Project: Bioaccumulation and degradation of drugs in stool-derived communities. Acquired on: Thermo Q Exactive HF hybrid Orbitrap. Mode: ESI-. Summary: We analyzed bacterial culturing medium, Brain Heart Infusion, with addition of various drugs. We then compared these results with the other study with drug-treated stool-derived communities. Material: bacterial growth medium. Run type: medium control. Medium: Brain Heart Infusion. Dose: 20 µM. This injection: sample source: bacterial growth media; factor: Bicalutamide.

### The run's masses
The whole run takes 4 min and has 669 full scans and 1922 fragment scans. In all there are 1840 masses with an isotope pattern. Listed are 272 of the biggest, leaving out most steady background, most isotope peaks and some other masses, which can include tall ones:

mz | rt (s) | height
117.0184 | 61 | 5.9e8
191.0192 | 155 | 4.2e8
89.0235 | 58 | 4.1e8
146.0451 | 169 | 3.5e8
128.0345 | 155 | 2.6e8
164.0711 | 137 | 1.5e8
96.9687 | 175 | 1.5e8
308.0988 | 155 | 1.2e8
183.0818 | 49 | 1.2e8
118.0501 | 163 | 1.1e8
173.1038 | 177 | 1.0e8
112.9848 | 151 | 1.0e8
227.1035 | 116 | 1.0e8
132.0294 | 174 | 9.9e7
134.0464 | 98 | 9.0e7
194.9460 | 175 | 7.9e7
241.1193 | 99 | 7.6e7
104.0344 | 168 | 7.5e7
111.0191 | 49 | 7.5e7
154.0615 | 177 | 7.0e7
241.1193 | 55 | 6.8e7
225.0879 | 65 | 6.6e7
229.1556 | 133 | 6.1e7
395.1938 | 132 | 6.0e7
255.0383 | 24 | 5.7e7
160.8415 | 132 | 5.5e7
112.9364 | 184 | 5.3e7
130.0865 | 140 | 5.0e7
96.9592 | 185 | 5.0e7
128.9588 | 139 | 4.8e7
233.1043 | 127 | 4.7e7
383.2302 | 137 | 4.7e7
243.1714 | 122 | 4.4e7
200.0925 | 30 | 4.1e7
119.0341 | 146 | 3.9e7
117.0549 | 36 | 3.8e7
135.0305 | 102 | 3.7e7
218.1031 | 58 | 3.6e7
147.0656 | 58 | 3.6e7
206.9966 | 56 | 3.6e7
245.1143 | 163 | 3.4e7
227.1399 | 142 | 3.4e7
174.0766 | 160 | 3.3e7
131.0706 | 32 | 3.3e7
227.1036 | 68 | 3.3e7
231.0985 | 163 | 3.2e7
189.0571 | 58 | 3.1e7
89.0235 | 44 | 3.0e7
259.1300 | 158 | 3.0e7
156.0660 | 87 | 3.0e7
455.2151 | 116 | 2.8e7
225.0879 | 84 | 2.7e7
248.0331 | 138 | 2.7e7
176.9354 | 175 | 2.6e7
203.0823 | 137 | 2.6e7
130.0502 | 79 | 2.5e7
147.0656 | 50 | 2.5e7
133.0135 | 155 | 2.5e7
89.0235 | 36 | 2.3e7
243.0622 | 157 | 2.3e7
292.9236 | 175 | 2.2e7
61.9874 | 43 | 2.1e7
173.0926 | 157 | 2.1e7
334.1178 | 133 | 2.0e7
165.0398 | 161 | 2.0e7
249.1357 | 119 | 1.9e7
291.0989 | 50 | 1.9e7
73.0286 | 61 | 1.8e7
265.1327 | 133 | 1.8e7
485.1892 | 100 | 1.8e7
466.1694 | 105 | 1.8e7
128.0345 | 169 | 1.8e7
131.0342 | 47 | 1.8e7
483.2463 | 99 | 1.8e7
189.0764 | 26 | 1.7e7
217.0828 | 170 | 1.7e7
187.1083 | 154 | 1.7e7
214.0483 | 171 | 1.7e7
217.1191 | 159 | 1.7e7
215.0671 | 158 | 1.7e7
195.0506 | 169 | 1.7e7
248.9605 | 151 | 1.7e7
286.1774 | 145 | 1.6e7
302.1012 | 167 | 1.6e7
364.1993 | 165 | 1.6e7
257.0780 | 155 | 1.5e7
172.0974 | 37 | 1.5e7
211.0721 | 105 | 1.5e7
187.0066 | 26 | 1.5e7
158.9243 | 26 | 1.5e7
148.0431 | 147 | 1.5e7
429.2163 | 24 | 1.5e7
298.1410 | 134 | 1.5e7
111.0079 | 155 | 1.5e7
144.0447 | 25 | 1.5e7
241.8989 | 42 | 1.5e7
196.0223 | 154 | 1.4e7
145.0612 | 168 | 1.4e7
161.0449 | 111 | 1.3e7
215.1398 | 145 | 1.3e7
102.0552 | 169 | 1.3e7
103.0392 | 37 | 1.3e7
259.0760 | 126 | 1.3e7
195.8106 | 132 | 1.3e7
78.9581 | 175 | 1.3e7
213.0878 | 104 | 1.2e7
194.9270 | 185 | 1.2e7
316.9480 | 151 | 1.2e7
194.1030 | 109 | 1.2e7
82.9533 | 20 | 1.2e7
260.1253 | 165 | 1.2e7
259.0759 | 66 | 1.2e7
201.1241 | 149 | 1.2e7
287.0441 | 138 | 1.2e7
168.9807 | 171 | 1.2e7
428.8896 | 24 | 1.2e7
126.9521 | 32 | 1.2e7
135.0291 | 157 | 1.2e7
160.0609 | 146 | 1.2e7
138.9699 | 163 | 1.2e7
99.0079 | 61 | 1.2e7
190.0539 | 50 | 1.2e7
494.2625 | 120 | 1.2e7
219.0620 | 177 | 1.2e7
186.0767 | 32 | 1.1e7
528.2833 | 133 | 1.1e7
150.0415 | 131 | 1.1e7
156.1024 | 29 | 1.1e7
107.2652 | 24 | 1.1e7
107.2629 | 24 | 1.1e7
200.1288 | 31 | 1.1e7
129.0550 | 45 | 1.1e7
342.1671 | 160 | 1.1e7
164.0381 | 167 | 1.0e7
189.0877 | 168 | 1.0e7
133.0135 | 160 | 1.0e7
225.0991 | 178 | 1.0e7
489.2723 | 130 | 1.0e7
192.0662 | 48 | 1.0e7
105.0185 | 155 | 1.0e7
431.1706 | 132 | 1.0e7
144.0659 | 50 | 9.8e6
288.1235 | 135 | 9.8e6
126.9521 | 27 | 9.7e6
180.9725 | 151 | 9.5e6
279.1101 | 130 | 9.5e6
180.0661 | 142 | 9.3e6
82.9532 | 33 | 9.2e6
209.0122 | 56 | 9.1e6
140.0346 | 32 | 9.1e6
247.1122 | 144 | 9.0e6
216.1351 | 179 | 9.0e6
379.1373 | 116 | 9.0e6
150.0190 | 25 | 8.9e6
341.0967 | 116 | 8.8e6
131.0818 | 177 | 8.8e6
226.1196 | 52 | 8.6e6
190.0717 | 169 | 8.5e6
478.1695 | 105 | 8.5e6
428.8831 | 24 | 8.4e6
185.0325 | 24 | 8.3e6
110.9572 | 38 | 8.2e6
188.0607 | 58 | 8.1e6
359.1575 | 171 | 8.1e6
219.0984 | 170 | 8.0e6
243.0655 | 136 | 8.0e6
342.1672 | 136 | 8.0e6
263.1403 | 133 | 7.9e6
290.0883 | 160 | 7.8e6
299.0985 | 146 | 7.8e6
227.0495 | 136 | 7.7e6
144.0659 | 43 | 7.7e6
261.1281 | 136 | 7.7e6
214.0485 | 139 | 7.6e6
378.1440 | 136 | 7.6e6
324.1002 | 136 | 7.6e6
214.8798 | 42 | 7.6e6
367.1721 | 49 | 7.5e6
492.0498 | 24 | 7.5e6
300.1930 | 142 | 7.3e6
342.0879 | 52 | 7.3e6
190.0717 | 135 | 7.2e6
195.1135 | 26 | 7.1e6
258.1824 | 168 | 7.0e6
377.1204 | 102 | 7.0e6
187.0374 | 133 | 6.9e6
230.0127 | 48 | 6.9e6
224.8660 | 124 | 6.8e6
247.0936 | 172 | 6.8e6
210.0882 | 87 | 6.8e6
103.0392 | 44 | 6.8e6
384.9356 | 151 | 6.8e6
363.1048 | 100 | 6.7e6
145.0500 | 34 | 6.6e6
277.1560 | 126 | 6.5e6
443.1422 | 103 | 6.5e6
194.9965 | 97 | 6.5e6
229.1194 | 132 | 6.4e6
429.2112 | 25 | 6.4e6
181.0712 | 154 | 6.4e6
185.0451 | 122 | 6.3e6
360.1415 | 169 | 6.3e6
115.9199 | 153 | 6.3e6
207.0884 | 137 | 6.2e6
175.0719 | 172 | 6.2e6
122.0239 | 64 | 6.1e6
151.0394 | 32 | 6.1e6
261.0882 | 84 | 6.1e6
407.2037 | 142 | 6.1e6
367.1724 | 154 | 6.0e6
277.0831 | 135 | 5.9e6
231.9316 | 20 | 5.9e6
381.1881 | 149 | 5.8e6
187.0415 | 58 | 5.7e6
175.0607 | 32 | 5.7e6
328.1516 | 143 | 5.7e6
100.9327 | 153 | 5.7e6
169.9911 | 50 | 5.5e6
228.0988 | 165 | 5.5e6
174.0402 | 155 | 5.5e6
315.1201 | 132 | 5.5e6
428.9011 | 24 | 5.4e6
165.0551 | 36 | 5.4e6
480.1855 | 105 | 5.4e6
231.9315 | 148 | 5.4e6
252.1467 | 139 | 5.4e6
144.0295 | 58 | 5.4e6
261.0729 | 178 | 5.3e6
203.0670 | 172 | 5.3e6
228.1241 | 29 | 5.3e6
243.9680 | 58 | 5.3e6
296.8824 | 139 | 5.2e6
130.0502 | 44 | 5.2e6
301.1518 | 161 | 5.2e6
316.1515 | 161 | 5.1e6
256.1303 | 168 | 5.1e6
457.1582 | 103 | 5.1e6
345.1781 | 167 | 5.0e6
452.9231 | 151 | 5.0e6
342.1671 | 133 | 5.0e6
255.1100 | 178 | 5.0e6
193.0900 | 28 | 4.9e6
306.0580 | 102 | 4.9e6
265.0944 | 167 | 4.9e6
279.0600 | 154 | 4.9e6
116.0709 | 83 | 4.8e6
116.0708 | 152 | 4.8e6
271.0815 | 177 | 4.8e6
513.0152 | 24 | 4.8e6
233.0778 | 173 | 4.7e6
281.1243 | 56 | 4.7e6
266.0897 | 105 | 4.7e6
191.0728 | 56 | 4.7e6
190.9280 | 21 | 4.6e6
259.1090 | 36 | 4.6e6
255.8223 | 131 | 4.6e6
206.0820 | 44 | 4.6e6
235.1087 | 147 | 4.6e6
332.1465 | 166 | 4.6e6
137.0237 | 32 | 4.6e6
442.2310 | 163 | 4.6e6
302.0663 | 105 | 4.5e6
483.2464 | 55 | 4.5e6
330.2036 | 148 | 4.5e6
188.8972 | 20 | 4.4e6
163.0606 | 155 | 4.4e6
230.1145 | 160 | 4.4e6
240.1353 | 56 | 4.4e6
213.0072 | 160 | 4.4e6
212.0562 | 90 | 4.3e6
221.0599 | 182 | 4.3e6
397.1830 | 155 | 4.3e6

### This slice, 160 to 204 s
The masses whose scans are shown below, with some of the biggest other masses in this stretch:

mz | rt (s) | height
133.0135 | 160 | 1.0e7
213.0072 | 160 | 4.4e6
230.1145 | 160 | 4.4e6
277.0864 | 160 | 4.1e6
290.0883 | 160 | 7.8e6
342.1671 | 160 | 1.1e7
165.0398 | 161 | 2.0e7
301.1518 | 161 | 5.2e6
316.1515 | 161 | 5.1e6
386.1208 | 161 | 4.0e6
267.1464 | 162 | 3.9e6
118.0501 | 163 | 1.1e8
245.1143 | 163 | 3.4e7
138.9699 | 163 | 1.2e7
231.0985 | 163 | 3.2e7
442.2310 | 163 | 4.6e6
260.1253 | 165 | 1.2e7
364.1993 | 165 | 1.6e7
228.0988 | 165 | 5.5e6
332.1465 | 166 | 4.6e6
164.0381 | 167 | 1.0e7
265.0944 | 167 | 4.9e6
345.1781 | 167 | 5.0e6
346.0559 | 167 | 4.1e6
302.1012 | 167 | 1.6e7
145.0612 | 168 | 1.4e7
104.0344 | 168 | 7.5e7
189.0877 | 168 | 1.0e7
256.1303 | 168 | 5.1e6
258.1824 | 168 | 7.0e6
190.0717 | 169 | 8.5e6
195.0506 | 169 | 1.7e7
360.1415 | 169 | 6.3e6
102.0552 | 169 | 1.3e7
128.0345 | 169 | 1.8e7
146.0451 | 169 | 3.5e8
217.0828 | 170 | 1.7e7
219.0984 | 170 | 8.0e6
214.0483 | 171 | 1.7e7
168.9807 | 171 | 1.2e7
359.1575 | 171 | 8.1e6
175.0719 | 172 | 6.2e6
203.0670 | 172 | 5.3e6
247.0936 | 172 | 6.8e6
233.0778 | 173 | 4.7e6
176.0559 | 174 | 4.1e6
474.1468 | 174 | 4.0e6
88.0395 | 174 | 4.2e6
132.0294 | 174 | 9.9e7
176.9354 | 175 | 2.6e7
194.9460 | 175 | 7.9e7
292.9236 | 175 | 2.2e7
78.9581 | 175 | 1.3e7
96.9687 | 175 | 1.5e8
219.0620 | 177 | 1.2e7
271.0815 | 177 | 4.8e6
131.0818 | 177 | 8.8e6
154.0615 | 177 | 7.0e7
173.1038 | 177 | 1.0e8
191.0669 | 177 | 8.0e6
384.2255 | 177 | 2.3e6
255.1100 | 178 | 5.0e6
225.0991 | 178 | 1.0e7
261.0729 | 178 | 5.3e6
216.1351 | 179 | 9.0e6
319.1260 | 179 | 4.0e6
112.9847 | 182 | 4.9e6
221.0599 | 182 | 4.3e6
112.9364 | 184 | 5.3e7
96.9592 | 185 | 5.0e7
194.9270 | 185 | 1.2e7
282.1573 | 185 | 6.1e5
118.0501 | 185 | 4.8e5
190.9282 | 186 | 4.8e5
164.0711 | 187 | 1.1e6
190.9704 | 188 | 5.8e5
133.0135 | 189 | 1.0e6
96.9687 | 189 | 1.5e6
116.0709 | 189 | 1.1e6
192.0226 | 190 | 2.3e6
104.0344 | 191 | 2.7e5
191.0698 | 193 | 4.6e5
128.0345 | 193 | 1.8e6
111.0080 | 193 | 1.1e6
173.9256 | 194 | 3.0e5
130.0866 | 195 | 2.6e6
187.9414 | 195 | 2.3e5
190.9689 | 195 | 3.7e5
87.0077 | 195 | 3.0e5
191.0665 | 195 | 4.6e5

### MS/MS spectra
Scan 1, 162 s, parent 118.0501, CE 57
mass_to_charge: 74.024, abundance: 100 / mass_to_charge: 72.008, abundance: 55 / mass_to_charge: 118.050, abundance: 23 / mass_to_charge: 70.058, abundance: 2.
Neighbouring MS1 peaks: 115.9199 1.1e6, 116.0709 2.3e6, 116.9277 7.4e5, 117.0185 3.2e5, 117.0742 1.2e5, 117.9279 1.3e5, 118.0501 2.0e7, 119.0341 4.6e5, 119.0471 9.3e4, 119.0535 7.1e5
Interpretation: Ion C4H8NO3-, likely [M-H]- of C4H9NO3; structure open. Estimated probability 0.93.
Assigned peaks: m/z 72.008 C2H2NO2- (C2H6O lost); m/z 74.024 C2H4NO2- (C2H4O lost); m/z 118.050 C4H8NO3- precursor
Chance of each structure for C4H9NO3 [M-H]-: 2,3-dihydroxybutanamide, CC(O)C(O)C(N)=O 0.37; threonine, CC(O)C(N)C(=O)O 0.24; O-methylserine, COCC(N)C(=O)O 0.11; something else 0.28

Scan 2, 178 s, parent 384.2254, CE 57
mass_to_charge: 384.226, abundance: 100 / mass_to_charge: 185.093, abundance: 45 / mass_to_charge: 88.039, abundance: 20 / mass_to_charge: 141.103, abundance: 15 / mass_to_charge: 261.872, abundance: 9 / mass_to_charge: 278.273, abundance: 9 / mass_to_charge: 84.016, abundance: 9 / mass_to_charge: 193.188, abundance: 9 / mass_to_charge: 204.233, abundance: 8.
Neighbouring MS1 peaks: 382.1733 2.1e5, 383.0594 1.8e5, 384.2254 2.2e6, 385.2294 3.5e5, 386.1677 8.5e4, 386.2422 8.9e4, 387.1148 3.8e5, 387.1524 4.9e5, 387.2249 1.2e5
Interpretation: Ion C17H30N5O5-, likely [M-H]- of C17H31N5O5; structure open. Estimated probability 0.92. Likely class: Polypeptides.
Assigned peaks: m/z 88.039 C3H6NO2-; m/z 141.103 C7H13N2O-; m/z 185.093 C8H13N2O3- (C9H17N3O2 lost); m/z 384.226 C17H30N5O5- precursor
Chance of each structure for C17H31N5O5 [M-H]-: CC(NC(=O)C1CCCN1C(=O)C(C)NC(=O)C(N)CCCCN)C(=O)O (in silico) 0.11; CC(N)C(=O)NC(CCCCN)C(=O)N1CCCC1C(=O)NC(C)C(=O)O (in silico) 0.04; something else 0.85

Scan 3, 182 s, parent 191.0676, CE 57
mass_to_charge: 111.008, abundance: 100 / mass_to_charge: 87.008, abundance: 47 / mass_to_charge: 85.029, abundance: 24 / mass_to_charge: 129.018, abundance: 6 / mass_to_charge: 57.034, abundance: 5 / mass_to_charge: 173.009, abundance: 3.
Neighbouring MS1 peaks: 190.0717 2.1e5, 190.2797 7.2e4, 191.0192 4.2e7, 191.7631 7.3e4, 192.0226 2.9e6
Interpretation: Best ion formula, uncertain: C6H11N2O5-. Estimated probability 0.80. The spectrum may be mixed.
Assigned peaks: m/z 57.034 C3H5O- (C3H6N2O4 lost); m/z 85.029 C4H5O2- (C2H6N2O3 lost); m/z 87.008 C3H3O3- (C3H8N2O2 lost); m/z 111.008 C5H3O3-; m/z 129.018 C5H5O4- (CH6N2O lost)

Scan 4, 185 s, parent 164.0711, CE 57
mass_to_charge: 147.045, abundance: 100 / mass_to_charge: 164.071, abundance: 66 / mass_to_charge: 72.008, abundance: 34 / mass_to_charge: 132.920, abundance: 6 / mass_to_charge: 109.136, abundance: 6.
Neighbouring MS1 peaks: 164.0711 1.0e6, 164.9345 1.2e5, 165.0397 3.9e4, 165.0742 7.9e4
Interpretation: Ion C9H10NO2-, likely [M-H]- of C9H11NO2; structure open. Estimated probability 0.87.
Assigned peaks: m/z 72.008 C2H2NO2- (C7H8 lost); m/z 147.045 C9H7O2- (NH3 lost); m/z 164.071 C9H10NO2- precursor
Chance of each structure for C9H11NO2 [M-H]-: Phenylalanine, NC(Cc1ccccc1)C(=O)O 0.10; something else 0.90

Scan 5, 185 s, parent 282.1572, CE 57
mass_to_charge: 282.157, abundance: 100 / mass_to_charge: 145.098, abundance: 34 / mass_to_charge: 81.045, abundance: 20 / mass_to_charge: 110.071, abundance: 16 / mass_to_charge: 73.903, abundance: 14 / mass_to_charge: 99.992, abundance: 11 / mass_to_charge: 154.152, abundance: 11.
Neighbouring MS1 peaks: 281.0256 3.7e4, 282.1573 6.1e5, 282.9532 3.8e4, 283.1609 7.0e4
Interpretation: Ion C12H20N5O3-, likely [M-H]- of C12H21N5O3; structure open. Estimated probability 0.95. Likely class: Carboxylic acids and derivatives.
Assigned peaks: m/z 81.045 C4H5N2-; m/z 110.071 C5H8N3- (C7H12N2O3 lost); m/z 145.098 C6H13N2O2- (C6H7N3O lost); m/z 282.157 C12H20N5O3- precursor
Chance of each structure for C12H21N5O3 [M-H]-: Histidinyl-Lysine, NCCCCC(NC(=O)C(N)Cc1c[nH]cn1)C(=O)O 0.21; lysylhistidine, NCCCCC(N)C(=O)NC(Cc1cnc[nH]1)C(=O)O 0.13; NC(CCCCNC(=O)C(N)Cc1cnc[nH]1)C(=O)O (in silico) 0.07; something else 0.59

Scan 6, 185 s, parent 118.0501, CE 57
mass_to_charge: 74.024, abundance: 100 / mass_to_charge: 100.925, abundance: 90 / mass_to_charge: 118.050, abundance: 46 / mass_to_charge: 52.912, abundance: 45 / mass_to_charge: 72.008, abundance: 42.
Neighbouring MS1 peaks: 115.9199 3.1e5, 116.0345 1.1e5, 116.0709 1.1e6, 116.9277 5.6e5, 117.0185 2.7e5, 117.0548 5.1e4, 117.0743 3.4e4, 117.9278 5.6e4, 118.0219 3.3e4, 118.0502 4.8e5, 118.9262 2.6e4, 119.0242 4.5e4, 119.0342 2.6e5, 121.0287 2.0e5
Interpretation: Ion C4H8NO3-, likely [M-H]- of C4H9NO3; structure open. Estimated probability 0.83.
Assigned peaks: m/z 72.008 C2H2NO2- (C2H6O lost); m/z 74.024 C2H4NO2- (C2H4O lost); m/z 118.050 C4H8NO3- precursor
Chance of each structure for C4H9NO3 [M-H]-: threonine, CC(O)C(N)C(=O)O 0.41; O-methylserine, COCC(N)C(=O)O 0.18; 2,3-dihydroxybutanamide, CC(O)C(O)C(N)=O 0.06; N-ethoxy-2-hydroxyacetamide, CCONC(=O)CO 0.03; something else 0.32

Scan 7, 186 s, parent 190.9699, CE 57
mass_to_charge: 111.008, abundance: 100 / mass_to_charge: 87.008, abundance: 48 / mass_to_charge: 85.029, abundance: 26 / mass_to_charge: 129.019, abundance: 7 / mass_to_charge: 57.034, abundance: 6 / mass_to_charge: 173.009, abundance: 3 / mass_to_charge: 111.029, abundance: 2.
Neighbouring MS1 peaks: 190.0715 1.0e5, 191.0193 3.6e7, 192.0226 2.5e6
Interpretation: No annotation. The spectrum may be mixed.

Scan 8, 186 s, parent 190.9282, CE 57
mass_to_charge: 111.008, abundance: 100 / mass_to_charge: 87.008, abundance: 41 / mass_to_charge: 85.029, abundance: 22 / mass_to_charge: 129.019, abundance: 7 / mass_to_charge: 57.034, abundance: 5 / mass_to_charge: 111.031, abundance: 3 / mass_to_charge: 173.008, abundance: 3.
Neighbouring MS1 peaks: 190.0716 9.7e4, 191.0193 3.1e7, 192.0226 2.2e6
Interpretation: Likely inorganic or metal-containing ion. This scan alone may not settle the call. Estimated probability 0.78. The spectrum may be mixed.

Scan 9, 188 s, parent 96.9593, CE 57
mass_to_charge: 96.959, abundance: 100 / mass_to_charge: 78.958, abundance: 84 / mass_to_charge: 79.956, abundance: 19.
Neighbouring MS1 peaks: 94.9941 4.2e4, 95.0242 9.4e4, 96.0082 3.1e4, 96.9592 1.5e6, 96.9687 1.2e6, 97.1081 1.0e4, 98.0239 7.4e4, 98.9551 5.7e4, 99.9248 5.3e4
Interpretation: Likely inorganic or metal-containing ion. Estimated probability 0.65.

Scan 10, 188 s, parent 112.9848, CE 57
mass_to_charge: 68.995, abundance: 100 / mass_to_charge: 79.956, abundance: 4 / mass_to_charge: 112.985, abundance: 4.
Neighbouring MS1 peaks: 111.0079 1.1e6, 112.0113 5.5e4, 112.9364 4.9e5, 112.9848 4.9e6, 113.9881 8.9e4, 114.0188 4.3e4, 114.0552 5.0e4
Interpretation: [M-H]- of C2HF3O2, probably Trifluoroacetic acid, O=C(O)C(F)(F)F. Estimated probability 0.81. Likely class: Carboxylic acids and derivatives.
Assigned peaks: m/z 68.995 CF3- (CO2 lost); m/z 112.985 C2F3O2- precursor
Chance of each structure for C2HF3O2 [M-H]-: Trifluoroacetic acid, O=C(O)C(F)(F)F 0.81; something else 0.19

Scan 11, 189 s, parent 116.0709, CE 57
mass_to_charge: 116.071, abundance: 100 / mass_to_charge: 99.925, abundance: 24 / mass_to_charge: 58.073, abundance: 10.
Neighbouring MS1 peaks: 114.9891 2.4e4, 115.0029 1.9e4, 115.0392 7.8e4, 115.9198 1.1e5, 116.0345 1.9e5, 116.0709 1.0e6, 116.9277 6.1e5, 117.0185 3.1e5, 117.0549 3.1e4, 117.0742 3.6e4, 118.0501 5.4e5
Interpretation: The ion is C5H10NO2-. This scan alone may not settle the call.

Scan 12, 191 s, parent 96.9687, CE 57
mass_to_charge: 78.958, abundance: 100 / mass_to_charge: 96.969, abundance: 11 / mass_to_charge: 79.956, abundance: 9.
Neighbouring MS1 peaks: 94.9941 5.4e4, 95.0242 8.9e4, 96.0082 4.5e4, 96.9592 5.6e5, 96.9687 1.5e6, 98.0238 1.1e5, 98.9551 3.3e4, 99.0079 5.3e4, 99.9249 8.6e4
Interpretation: Best ion formula, uncertain: CH2ClO3-. This scan alone may not settle the call. Estimated probability 0.79.
Assigned peaks: m/z 78.958 CClO2- (H2O lost); m/z 96.969 CH2ClO3- precursor

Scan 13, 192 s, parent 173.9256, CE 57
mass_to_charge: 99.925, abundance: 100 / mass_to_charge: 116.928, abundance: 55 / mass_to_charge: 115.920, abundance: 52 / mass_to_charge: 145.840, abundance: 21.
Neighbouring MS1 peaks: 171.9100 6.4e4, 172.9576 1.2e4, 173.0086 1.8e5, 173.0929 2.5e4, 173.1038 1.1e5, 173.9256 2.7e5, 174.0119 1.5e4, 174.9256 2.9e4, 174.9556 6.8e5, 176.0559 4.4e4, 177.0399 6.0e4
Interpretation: Likely metal adduct ion. Estimated probability 0.86.

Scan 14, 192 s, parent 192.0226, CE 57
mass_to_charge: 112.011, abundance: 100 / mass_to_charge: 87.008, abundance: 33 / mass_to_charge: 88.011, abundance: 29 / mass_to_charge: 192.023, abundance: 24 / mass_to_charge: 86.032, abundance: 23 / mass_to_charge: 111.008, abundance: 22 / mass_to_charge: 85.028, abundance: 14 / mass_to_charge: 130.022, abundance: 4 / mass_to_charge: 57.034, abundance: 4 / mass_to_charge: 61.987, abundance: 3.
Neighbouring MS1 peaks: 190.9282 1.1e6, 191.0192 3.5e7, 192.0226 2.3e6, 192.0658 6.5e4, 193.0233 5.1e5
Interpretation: Best ion formula, uncertain: C6H7O7-. What was isolated is the M+1 isotope of that ion.

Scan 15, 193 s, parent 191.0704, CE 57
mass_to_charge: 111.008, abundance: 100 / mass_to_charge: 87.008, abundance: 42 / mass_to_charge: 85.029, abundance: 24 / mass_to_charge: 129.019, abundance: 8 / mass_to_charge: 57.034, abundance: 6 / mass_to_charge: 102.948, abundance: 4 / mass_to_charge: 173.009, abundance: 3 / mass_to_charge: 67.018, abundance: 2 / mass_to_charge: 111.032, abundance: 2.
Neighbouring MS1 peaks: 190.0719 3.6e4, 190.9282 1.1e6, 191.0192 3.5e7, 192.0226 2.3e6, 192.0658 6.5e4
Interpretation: Formula candidates: C11H11O3-, score 0.90. If right, neutral C11H12O3, [M-H]-. Assuming C11H11O3-: assigned ions: 111.008 C5H3O3-, 87.008 C3H3O3-, 85.029 C4H5O2-, 57.034 C3H5O-. The spectrum may be mixed.

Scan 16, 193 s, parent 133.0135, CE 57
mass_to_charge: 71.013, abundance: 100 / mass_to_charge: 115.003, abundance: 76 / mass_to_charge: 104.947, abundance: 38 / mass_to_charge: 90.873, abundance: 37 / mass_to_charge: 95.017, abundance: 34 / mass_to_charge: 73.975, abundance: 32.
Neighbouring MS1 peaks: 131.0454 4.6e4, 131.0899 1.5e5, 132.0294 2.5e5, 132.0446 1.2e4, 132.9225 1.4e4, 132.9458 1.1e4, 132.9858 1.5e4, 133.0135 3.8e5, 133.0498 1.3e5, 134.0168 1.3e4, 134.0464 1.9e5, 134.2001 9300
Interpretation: The ion is C4H5O5-. This scan alone may not settle the call. Estimated probability 0.98.
Assigned peaks: m/z 71.013 C3H3O2- (CH2O3 lost); m/z 115.003 C4H3O4- (H2O lost)

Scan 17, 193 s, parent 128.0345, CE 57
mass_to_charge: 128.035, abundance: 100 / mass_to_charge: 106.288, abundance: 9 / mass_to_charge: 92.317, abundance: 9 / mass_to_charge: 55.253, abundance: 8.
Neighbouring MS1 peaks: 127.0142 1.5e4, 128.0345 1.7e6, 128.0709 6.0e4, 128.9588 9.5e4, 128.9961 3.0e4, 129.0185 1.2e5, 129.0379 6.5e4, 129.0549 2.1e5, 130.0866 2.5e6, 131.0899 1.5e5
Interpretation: The ion is C5H6NO3-. This scan alone may not settle the call.

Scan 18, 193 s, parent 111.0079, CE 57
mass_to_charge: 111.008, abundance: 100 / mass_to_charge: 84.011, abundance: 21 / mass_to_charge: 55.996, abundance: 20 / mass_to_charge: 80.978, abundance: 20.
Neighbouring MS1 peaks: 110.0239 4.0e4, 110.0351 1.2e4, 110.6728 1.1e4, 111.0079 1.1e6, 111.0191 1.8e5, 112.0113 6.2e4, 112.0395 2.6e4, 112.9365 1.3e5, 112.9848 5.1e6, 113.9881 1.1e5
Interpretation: Best ion formula, uncertain: C5H3O3-.

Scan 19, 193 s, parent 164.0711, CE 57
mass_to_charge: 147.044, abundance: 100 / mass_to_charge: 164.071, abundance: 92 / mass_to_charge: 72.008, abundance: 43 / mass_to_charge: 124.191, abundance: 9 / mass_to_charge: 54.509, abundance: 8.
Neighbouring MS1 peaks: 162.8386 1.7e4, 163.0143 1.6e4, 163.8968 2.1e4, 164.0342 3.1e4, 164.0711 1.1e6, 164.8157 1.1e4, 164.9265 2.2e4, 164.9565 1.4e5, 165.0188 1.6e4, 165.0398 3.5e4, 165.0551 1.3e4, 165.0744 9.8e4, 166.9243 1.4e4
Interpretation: Best structure, with high confidence: Phenylalanine, NC(Cc1ccccc1)C(=O)O (C9H11NO2, [M-H]-). Estimated probability 0.97. Likely class: Carboxylic acids and derivatives.
Assigned peaks: m/z 72.008 C2H2NO2- (C7H8 lost); m/z 147.044 C9H7O2- (NH3 lost); m/z 164.071 C9H10NO2- precursor
Chance of each structure for C9H11NO2 [M-H]-: Phenylalanine, NC(Cc1ccccc1)C(=O)O 0.97; something else 0.03

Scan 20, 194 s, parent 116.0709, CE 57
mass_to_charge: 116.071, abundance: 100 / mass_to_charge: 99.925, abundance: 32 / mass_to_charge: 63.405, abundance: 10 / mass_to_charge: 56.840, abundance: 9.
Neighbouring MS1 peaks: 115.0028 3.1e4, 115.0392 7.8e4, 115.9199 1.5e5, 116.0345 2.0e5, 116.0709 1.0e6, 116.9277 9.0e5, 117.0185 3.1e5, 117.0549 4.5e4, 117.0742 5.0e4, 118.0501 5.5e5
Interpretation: The ion is C5H10NO2-. This scan alone may not settle the call.

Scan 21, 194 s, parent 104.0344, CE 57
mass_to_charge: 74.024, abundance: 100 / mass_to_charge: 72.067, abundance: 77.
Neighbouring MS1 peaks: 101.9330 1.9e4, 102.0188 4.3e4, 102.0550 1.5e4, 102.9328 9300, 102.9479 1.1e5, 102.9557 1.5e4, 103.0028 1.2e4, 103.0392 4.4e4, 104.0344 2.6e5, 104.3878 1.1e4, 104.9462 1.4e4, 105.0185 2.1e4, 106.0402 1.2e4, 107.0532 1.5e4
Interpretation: [M-H]- of C3H7NO3, probably SERINE, NC(CO)C(=O)O. Estimated probability 0.86. Likely class: Carboxylic acids and derivatives. This scan alone may not settle the call.
Assigned peaks: m/z 74.024 C2H4NO2- glycinate
Chance of each structure for C3H7NO3 [M-H]-: SERINE, NC(CO)C(=O)O 0.86; something else 0.14

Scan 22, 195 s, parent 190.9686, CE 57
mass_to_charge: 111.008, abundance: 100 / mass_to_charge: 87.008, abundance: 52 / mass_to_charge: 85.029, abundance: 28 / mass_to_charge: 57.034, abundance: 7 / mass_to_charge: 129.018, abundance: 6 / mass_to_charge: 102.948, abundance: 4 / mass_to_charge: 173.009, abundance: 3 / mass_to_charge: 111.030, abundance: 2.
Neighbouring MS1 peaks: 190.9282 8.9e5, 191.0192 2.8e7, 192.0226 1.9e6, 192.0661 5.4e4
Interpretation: Not annotated. The spectrum may be mixed.

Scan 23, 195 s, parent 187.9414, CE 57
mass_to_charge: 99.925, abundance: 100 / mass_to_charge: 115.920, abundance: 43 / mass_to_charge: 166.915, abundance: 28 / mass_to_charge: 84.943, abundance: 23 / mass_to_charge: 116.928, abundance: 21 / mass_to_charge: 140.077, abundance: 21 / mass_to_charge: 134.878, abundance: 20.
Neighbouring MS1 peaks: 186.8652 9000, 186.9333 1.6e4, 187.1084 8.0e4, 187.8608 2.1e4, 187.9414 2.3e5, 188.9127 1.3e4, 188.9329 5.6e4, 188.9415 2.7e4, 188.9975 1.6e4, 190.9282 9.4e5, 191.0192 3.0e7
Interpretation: Likely inorganic or metal-containing ion. This scan alone may not settle the call. Estimated probability 0.78.

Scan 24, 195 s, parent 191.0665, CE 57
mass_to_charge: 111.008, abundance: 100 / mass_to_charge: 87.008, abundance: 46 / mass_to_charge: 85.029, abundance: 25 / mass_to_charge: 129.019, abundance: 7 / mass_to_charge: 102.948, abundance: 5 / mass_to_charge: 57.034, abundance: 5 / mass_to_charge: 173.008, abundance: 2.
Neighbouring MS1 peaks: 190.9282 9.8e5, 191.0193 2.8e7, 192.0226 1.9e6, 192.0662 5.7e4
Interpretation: Best ion formula, uncertain: C6H11N2O5-. Estimated probability 0.80. The spectrum may be mixed.
Assigned peaks: m/z 57.034 C3H5O- (C3H6N2O4 lost); m/z 85.029 C4H5O2- (C2H6N2O3 lost); m/z 87.008 C3H3O3- (C3H8N2O2 lost); m/z 111.008 C5H3O3-; m/z 129.019 C5H5O4- (CH6N2O lost)

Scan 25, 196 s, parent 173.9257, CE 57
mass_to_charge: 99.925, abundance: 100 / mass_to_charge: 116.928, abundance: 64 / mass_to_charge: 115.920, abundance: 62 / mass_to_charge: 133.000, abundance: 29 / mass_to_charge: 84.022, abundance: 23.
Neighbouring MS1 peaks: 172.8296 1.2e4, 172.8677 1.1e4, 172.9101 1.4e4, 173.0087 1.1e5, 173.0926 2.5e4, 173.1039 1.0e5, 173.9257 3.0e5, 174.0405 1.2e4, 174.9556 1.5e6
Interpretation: Likely metal adduct ion. Estimated probability 0.86.

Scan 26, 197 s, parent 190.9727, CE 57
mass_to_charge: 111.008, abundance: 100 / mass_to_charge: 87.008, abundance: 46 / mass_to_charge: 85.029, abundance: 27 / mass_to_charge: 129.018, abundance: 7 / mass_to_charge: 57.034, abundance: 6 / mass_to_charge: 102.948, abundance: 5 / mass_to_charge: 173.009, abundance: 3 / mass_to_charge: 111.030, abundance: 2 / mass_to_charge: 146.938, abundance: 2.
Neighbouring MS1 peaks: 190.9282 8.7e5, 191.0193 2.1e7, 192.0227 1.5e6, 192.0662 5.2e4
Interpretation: Small ions: 87.008 C3H3O3-. The spectrum may be mixed.

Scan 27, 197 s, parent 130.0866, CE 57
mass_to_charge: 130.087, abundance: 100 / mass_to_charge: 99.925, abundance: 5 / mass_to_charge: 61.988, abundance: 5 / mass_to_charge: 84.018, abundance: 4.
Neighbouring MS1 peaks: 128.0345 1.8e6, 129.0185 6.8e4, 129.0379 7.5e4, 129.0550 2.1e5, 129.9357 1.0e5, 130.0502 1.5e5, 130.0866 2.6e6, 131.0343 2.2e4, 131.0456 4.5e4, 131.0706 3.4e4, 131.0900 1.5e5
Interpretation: Best ion formula, uncertain: C6H12NO2-.

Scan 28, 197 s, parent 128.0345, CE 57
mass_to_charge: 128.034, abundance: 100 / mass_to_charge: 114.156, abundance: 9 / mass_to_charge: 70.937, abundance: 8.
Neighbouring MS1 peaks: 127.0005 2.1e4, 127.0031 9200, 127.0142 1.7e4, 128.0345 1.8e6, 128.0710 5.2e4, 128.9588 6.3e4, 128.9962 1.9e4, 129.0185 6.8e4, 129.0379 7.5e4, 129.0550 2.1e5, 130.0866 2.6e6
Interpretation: The ion is C5H6NO3-. This scan alone may not settle the call.

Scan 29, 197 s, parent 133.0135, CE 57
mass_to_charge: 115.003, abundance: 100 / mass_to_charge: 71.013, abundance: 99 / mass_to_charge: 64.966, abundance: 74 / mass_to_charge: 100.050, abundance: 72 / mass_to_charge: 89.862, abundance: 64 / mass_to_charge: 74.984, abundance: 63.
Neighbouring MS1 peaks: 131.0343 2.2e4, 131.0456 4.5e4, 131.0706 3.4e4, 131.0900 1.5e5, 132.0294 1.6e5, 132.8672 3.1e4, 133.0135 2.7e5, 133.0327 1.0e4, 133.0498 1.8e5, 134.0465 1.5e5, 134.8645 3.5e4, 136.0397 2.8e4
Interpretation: Best ion formula, uncertain: C4H5O5-.

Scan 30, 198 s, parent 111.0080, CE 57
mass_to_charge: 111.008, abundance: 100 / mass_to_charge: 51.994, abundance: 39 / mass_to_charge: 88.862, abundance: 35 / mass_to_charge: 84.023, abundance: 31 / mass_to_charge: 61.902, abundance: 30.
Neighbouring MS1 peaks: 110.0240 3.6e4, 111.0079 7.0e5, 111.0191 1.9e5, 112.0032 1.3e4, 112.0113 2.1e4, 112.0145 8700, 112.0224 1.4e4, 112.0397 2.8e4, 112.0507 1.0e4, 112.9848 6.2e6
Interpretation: The ion is C5H3O3-. This scan alone may not settle the call.

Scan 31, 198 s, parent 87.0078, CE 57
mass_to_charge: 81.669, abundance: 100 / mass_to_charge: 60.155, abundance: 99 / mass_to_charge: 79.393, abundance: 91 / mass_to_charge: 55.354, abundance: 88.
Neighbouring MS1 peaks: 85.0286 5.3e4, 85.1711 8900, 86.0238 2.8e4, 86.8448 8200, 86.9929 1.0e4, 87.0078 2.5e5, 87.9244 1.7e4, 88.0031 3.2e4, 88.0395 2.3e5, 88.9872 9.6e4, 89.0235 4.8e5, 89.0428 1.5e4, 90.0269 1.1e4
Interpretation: Best ion formula, uncertain: C3H3O3-. Another ion of the same compound would help confirm this. Much of the strong signal is not assigned to this ion.

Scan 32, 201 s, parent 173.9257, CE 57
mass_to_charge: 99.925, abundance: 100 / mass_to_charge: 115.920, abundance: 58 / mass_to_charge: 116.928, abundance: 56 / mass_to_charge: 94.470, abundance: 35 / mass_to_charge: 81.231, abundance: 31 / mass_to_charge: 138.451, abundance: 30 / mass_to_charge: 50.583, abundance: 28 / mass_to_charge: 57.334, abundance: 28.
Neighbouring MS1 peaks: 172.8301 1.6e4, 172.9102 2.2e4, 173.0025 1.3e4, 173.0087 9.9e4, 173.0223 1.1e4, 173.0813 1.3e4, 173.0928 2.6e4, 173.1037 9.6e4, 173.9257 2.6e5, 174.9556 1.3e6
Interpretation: Likely metal adduct ion. Estimated probability 0.86.

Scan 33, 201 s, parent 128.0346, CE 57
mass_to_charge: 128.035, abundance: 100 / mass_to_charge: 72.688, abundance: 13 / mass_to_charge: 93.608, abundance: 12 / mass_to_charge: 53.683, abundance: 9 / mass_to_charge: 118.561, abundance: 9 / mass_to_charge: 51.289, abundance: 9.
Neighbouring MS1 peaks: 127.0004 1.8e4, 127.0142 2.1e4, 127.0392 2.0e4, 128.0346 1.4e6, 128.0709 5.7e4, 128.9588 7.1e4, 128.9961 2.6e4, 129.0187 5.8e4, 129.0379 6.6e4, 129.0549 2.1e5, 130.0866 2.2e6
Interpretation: The ion is C5H6NO3-. This scan alone may not settle the call.

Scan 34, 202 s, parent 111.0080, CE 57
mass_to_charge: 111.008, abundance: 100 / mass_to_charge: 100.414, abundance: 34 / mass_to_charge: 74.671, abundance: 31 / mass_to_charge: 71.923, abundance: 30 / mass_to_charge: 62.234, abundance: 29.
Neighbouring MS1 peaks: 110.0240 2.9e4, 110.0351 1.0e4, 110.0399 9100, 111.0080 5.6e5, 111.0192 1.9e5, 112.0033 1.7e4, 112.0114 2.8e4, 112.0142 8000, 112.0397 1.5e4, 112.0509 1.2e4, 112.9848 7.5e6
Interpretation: The ion is C5H3O3-. This scan alone may not settle the call. Much of the strong signal is not assigned to this ion.

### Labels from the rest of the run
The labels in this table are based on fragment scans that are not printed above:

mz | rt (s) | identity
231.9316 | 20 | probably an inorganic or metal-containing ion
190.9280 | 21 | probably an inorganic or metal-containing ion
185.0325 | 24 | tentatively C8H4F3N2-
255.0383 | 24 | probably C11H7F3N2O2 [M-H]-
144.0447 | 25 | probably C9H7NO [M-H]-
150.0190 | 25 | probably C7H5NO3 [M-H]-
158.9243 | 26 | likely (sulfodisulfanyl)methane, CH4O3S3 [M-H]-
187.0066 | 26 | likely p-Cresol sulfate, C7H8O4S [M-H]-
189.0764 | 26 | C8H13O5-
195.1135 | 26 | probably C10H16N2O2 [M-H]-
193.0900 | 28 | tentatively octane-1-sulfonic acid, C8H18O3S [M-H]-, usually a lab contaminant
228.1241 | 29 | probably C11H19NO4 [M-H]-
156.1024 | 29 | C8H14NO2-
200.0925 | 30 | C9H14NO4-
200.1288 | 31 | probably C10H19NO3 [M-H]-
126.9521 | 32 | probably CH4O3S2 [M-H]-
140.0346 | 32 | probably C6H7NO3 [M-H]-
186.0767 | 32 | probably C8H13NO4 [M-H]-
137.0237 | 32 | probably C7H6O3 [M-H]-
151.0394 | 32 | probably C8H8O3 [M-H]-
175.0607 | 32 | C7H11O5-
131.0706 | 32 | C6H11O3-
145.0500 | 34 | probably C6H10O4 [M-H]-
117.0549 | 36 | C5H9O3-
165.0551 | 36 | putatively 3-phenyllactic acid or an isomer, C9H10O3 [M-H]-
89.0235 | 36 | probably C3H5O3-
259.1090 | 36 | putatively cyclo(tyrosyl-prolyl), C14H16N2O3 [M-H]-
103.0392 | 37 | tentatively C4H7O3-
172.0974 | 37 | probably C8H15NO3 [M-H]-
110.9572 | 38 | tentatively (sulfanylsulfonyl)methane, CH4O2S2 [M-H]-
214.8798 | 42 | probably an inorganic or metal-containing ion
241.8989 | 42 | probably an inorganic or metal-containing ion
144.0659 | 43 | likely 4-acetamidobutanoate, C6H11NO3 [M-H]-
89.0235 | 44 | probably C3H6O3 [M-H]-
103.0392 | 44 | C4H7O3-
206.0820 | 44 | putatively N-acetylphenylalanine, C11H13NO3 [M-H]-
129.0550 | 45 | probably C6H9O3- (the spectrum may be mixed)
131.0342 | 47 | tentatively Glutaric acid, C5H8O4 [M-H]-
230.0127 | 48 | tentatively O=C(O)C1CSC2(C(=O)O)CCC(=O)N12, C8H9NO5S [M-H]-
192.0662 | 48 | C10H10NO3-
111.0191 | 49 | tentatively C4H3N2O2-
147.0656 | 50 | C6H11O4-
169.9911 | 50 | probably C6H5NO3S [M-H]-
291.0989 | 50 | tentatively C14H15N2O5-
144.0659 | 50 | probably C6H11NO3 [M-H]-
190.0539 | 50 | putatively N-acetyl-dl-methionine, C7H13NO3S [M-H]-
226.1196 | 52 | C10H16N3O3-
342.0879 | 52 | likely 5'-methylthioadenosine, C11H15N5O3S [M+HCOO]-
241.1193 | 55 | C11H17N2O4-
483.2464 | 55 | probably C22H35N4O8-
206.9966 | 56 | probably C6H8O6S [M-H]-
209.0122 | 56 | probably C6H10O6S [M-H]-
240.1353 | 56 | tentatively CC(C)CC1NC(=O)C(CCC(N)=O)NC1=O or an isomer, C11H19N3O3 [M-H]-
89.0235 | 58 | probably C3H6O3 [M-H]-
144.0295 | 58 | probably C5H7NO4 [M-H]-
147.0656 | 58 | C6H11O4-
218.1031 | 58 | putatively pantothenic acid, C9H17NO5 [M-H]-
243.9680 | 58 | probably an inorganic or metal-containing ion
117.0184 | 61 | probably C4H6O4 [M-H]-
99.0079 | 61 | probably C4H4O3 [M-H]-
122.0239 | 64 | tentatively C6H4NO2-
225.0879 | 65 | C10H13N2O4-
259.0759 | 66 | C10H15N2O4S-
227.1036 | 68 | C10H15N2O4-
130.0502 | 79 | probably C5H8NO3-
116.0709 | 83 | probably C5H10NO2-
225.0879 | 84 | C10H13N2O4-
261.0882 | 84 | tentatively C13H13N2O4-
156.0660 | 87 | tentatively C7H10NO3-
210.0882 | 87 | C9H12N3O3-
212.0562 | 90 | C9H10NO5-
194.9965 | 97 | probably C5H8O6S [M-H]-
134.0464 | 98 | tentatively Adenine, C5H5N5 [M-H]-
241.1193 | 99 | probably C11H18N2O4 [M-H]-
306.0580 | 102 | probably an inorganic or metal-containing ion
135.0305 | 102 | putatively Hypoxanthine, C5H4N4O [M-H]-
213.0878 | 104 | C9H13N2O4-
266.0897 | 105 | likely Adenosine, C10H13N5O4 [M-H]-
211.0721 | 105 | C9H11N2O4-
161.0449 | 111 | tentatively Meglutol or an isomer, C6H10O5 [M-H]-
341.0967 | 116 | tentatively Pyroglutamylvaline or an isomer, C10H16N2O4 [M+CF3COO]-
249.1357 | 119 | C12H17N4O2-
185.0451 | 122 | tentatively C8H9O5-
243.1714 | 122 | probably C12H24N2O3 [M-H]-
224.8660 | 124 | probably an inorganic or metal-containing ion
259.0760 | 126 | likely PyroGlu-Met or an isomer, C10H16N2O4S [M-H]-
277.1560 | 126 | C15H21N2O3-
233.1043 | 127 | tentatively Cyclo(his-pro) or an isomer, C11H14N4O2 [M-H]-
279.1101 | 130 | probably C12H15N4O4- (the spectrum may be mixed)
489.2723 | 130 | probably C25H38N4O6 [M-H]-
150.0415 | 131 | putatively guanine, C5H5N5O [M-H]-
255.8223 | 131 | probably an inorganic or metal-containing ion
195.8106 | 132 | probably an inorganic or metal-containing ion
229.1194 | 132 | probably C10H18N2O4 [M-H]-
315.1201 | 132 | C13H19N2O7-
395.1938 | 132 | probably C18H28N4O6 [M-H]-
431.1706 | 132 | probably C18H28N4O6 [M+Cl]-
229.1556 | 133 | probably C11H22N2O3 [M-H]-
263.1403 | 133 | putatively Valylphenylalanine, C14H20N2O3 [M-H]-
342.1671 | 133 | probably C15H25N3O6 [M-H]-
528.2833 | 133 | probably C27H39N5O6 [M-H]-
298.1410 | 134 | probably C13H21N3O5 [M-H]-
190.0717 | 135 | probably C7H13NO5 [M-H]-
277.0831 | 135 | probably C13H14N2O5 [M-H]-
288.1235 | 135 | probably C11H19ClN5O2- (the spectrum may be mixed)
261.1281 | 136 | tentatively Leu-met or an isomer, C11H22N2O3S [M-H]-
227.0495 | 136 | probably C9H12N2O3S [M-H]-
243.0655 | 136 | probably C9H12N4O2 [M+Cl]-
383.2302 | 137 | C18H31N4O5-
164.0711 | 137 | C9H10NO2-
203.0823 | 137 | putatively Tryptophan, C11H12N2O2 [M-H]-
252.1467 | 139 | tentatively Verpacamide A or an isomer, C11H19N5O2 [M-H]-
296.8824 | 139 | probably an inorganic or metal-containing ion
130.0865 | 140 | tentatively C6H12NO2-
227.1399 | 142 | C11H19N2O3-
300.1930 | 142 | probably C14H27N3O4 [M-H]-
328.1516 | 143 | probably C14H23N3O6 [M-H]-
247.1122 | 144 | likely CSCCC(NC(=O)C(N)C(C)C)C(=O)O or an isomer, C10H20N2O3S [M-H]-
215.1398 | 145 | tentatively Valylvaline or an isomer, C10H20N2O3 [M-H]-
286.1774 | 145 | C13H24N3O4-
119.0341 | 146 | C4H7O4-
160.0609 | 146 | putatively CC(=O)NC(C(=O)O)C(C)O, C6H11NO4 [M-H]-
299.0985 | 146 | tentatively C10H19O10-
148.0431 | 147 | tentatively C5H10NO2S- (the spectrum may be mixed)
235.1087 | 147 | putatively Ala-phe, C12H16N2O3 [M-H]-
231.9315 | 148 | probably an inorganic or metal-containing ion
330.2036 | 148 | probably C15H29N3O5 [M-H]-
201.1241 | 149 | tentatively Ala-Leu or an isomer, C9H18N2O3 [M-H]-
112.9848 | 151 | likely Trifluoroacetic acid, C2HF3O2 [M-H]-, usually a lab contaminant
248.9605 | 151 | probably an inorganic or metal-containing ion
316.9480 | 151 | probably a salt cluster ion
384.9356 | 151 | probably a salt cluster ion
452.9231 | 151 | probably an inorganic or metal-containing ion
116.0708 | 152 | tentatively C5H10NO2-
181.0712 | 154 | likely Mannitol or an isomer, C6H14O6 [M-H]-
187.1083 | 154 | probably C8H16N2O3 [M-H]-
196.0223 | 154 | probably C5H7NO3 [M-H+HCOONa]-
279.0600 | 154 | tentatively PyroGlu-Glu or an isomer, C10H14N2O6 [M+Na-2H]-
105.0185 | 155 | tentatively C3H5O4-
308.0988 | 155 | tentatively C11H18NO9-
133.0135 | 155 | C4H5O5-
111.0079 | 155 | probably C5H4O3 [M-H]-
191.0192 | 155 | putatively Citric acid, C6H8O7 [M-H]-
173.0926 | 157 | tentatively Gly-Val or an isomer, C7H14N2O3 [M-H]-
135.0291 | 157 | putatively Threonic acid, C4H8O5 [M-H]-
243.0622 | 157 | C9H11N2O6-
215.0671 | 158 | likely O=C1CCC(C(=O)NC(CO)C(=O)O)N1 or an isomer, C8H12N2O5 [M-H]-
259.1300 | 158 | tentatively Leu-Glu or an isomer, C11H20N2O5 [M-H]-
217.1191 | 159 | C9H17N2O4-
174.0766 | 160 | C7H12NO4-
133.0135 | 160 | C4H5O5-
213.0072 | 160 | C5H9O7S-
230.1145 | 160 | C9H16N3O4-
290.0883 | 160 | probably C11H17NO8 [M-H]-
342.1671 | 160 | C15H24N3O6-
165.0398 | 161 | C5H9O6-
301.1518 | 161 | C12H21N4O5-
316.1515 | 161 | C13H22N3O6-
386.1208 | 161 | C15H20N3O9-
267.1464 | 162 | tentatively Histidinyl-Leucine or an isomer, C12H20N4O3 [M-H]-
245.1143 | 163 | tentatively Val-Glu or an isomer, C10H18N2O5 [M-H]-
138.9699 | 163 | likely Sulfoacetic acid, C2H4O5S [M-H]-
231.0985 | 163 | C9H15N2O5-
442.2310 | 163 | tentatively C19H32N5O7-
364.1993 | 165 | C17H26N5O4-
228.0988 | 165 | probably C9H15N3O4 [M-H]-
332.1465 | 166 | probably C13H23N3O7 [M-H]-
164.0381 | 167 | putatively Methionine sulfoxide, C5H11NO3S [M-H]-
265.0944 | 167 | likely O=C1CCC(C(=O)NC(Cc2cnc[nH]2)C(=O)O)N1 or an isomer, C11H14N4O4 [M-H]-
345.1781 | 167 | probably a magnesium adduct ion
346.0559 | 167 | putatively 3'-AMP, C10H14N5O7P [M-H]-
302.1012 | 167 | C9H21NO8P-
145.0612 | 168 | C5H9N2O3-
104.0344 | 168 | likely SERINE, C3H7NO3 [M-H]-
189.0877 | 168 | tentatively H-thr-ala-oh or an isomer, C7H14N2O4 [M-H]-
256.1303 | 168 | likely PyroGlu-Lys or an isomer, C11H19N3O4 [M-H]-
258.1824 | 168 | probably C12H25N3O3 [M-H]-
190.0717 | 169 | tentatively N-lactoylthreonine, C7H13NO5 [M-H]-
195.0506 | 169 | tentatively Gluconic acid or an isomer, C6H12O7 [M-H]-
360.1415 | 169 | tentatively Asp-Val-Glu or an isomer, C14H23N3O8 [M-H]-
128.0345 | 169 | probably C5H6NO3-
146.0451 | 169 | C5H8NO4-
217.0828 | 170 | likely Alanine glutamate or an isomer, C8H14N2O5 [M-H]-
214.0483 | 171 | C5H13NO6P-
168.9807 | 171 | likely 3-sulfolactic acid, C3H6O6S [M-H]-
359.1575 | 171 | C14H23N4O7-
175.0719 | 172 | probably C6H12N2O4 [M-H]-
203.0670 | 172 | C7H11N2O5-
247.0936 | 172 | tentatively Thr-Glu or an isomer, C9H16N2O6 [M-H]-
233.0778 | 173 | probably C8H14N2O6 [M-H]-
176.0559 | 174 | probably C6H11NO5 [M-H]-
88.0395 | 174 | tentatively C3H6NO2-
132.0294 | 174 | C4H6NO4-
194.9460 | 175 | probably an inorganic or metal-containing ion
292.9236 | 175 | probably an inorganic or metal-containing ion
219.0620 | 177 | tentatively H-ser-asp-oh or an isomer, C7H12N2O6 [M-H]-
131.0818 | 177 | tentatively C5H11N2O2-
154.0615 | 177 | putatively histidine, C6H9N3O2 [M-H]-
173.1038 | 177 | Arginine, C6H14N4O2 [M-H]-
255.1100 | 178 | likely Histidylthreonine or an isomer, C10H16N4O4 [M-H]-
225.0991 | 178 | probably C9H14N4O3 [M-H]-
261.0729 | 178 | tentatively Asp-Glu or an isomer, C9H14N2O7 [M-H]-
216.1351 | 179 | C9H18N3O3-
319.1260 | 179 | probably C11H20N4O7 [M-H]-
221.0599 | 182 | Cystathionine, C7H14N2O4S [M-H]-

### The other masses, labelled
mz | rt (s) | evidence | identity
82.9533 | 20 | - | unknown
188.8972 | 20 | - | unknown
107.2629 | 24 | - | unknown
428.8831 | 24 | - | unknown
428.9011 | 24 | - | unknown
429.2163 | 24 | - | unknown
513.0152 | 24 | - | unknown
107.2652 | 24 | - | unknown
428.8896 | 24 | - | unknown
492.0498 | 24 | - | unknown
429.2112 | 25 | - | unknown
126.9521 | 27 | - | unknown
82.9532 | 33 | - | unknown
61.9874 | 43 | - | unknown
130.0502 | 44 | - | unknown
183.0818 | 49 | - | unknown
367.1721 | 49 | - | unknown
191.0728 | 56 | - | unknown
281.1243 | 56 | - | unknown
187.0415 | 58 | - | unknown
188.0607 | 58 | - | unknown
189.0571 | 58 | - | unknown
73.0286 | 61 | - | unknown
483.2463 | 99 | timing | probably [2M-H]- of the molecule that gives 241.1193 (C11H18N2O4)
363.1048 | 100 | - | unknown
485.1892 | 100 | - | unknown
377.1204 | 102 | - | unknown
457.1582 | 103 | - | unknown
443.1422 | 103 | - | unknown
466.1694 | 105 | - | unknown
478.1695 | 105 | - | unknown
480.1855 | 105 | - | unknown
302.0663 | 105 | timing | probably [M+Cl]- of the molecule that gives 266.0897 (likely Adenosine)
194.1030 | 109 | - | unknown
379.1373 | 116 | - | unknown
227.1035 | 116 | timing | probably [M-H]- of the molecule that gives 341.0967 (tentatively Pyroglutamylvaline or an isomer)
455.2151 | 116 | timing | probably [2M-H]- of the molecule that gives 341.0967 (tentatively Pyroglutamylvaline or an isomer)
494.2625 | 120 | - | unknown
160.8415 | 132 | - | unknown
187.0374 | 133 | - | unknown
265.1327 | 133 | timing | probably [M+Cl]- of the molecule that gives 229.1556 (C11H22N2O3)
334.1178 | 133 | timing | probably [M+Cl]- of the molecule that gives 298.1410 (C13H21N3O5)
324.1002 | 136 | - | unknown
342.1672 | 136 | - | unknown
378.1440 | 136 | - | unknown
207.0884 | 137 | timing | probably [M-H]- of the molecule that gives 243.0655 (C9H12N4O2)
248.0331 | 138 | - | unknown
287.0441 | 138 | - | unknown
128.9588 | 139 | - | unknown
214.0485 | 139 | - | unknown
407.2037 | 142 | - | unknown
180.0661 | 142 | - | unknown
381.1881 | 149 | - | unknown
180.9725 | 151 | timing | probably [M-H+HCOONa]- of the molecule that gives 112.9848 (likely Trifluoroacetic acid), usually a lab contaminant
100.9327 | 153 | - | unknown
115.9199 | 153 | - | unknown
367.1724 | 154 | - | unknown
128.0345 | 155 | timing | probably [M-H]- of the molecule that gives 196.0223 (C5H7NO3)
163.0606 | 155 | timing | probably [M-H-H2O]- of the molecule that gives 181.0712 (likely Mannitol or an isomer)
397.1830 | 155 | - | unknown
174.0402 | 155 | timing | probably [M+HCOO]- of the molecule that gives 196.0223 (C5H7NO3)
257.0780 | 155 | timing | probably [M-H]- of the molecule that gives 279.0600 (tentatively PyroGlu-Glu or an isomer)
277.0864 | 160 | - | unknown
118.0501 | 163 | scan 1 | probably C4H9NO3 [M-H]-
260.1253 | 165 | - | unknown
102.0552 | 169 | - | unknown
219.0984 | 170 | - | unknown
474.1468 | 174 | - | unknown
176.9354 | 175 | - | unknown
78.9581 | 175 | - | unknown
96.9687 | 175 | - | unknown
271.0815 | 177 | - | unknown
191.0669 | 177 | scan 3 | tentatively C6H11N2O5- (the spectrum may be mixed)
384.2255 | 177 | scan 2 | probably C17H31N5O5 [M-H]-
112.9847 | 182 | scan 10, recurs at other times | likely Trifluoroacetic acid, C2HF3O2 [M-H]-, usually a lab contaminant (perhaps background, or a peak's tail)
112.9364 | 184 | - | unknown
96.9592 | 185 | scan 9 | probably an inorganic or metal-containing ion
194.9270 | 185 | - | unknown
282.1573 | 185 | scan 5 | probably C12H21N5O3 [M-H]-
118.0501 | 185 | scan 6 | probably C4H9NO3 [M-H]-
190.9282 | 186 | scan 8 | probably an inorganic or metal-containing ion
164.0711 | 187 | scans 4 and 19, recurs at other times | Phenylalanine, C9H11NO2 [M-H]- (perhaps background, or a peak's tail)
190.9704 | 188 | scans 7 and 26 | unknown
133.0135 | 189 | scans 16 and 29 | probably C4H5O5-
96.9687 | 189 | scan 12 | tentatively CH2ClO3-
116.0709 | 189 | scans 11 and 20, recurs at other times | probably C5H10NO2- (perhaps background, or a peak's tail)
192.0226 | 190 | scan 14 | perhaps an isotope peak of C6H7O7-
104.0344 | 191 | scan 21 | likely SERINE, C3H7NO3 [M-H]-
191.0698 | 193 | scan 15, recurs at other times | unknown (perhaps background, or a peak's tail)
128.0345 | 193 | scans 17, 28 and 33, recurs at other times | probably C5H6NO3- (perhaps background, or a peak's tail)
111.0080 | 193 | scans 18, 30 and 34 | tentatively C5H3O3-
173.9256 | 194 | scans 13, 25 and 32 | probably a metal adduct ion
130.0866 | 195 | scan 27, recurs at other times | tentatively C6H12NO2- (perhaps background, or a peak's tail)
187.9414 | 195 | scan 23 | probably an inorganic or metal-containing ion
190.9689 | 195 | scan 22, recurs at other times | unknown (perhaps background, or a peak's tail)
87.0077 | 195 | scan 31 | tentatively C3H3O3- (the spectrum may be mixed)
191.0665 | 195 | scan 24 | tentatively C6H11N2O5- (the spectrum may be mixed)

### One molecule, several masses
- At 99 s, 2 masses probably come from one molecule, C11H18N2O4: 241.1193 [M-H]- and 483.2463 [2M-H]-.
- At 105 s, 2 masses probably come from one molecule, likely Adenosine (C10H13N5O4): 266.0897 [M-H]- and 302.0663 [M+Cl]-.
- At 116 s, 3 masses probably come from one molecule, tentatively Pyroglutamylvaline or an isomer (C10H16N2O4): 341.0967 [M+CF3COO]-, 227.1035 [M-H]- and 455.2151 [2M-H]-.
- At 133 s, 2 masses probably come from one molecule, C11H22N2O3: 229.1556 [M-H]- and 265.1327 [M+Cl]-.
- At 134 s, 2 masses probably come from one molecule, C13H21N3O5: 298.1410 [M-H]- and 334.1178 [M+Cl]-.
- At 136 s, 2 masses probably come from one molecule, C9H12N4O2: 243.0655 [M+Cl]- and 207.0884 [M-H]-.
- At 151 s, 2 masses probably come from one molecule, likely Trifluoroacetic acid (C2HF3O2), usually a lab contaminant: 112.9848 [M-H]- and 180.9725 [M-H+HCOONa]-.
- At 154 s, 2 masses probably come from one molecule, likely Mannitol or an isomer (C6H14O6): 181.0712 [M-H]- and 163.0606 [M-H-H2O]-.
- At 154 s, 3 masses probably come from one molecule, C5H7NO3: 196.0223 [M-H+HCOONa]-, 128.0345 [M-H]- and 174.0402 [M+HCOO]-.
- At 154 s, 2 masses probably come from one molecule, tentatively PyroGlu-Glu or an isomer (C10H14N2O6): 279.0600 [M+Na-2H]- and 257.0780 [M-H]-.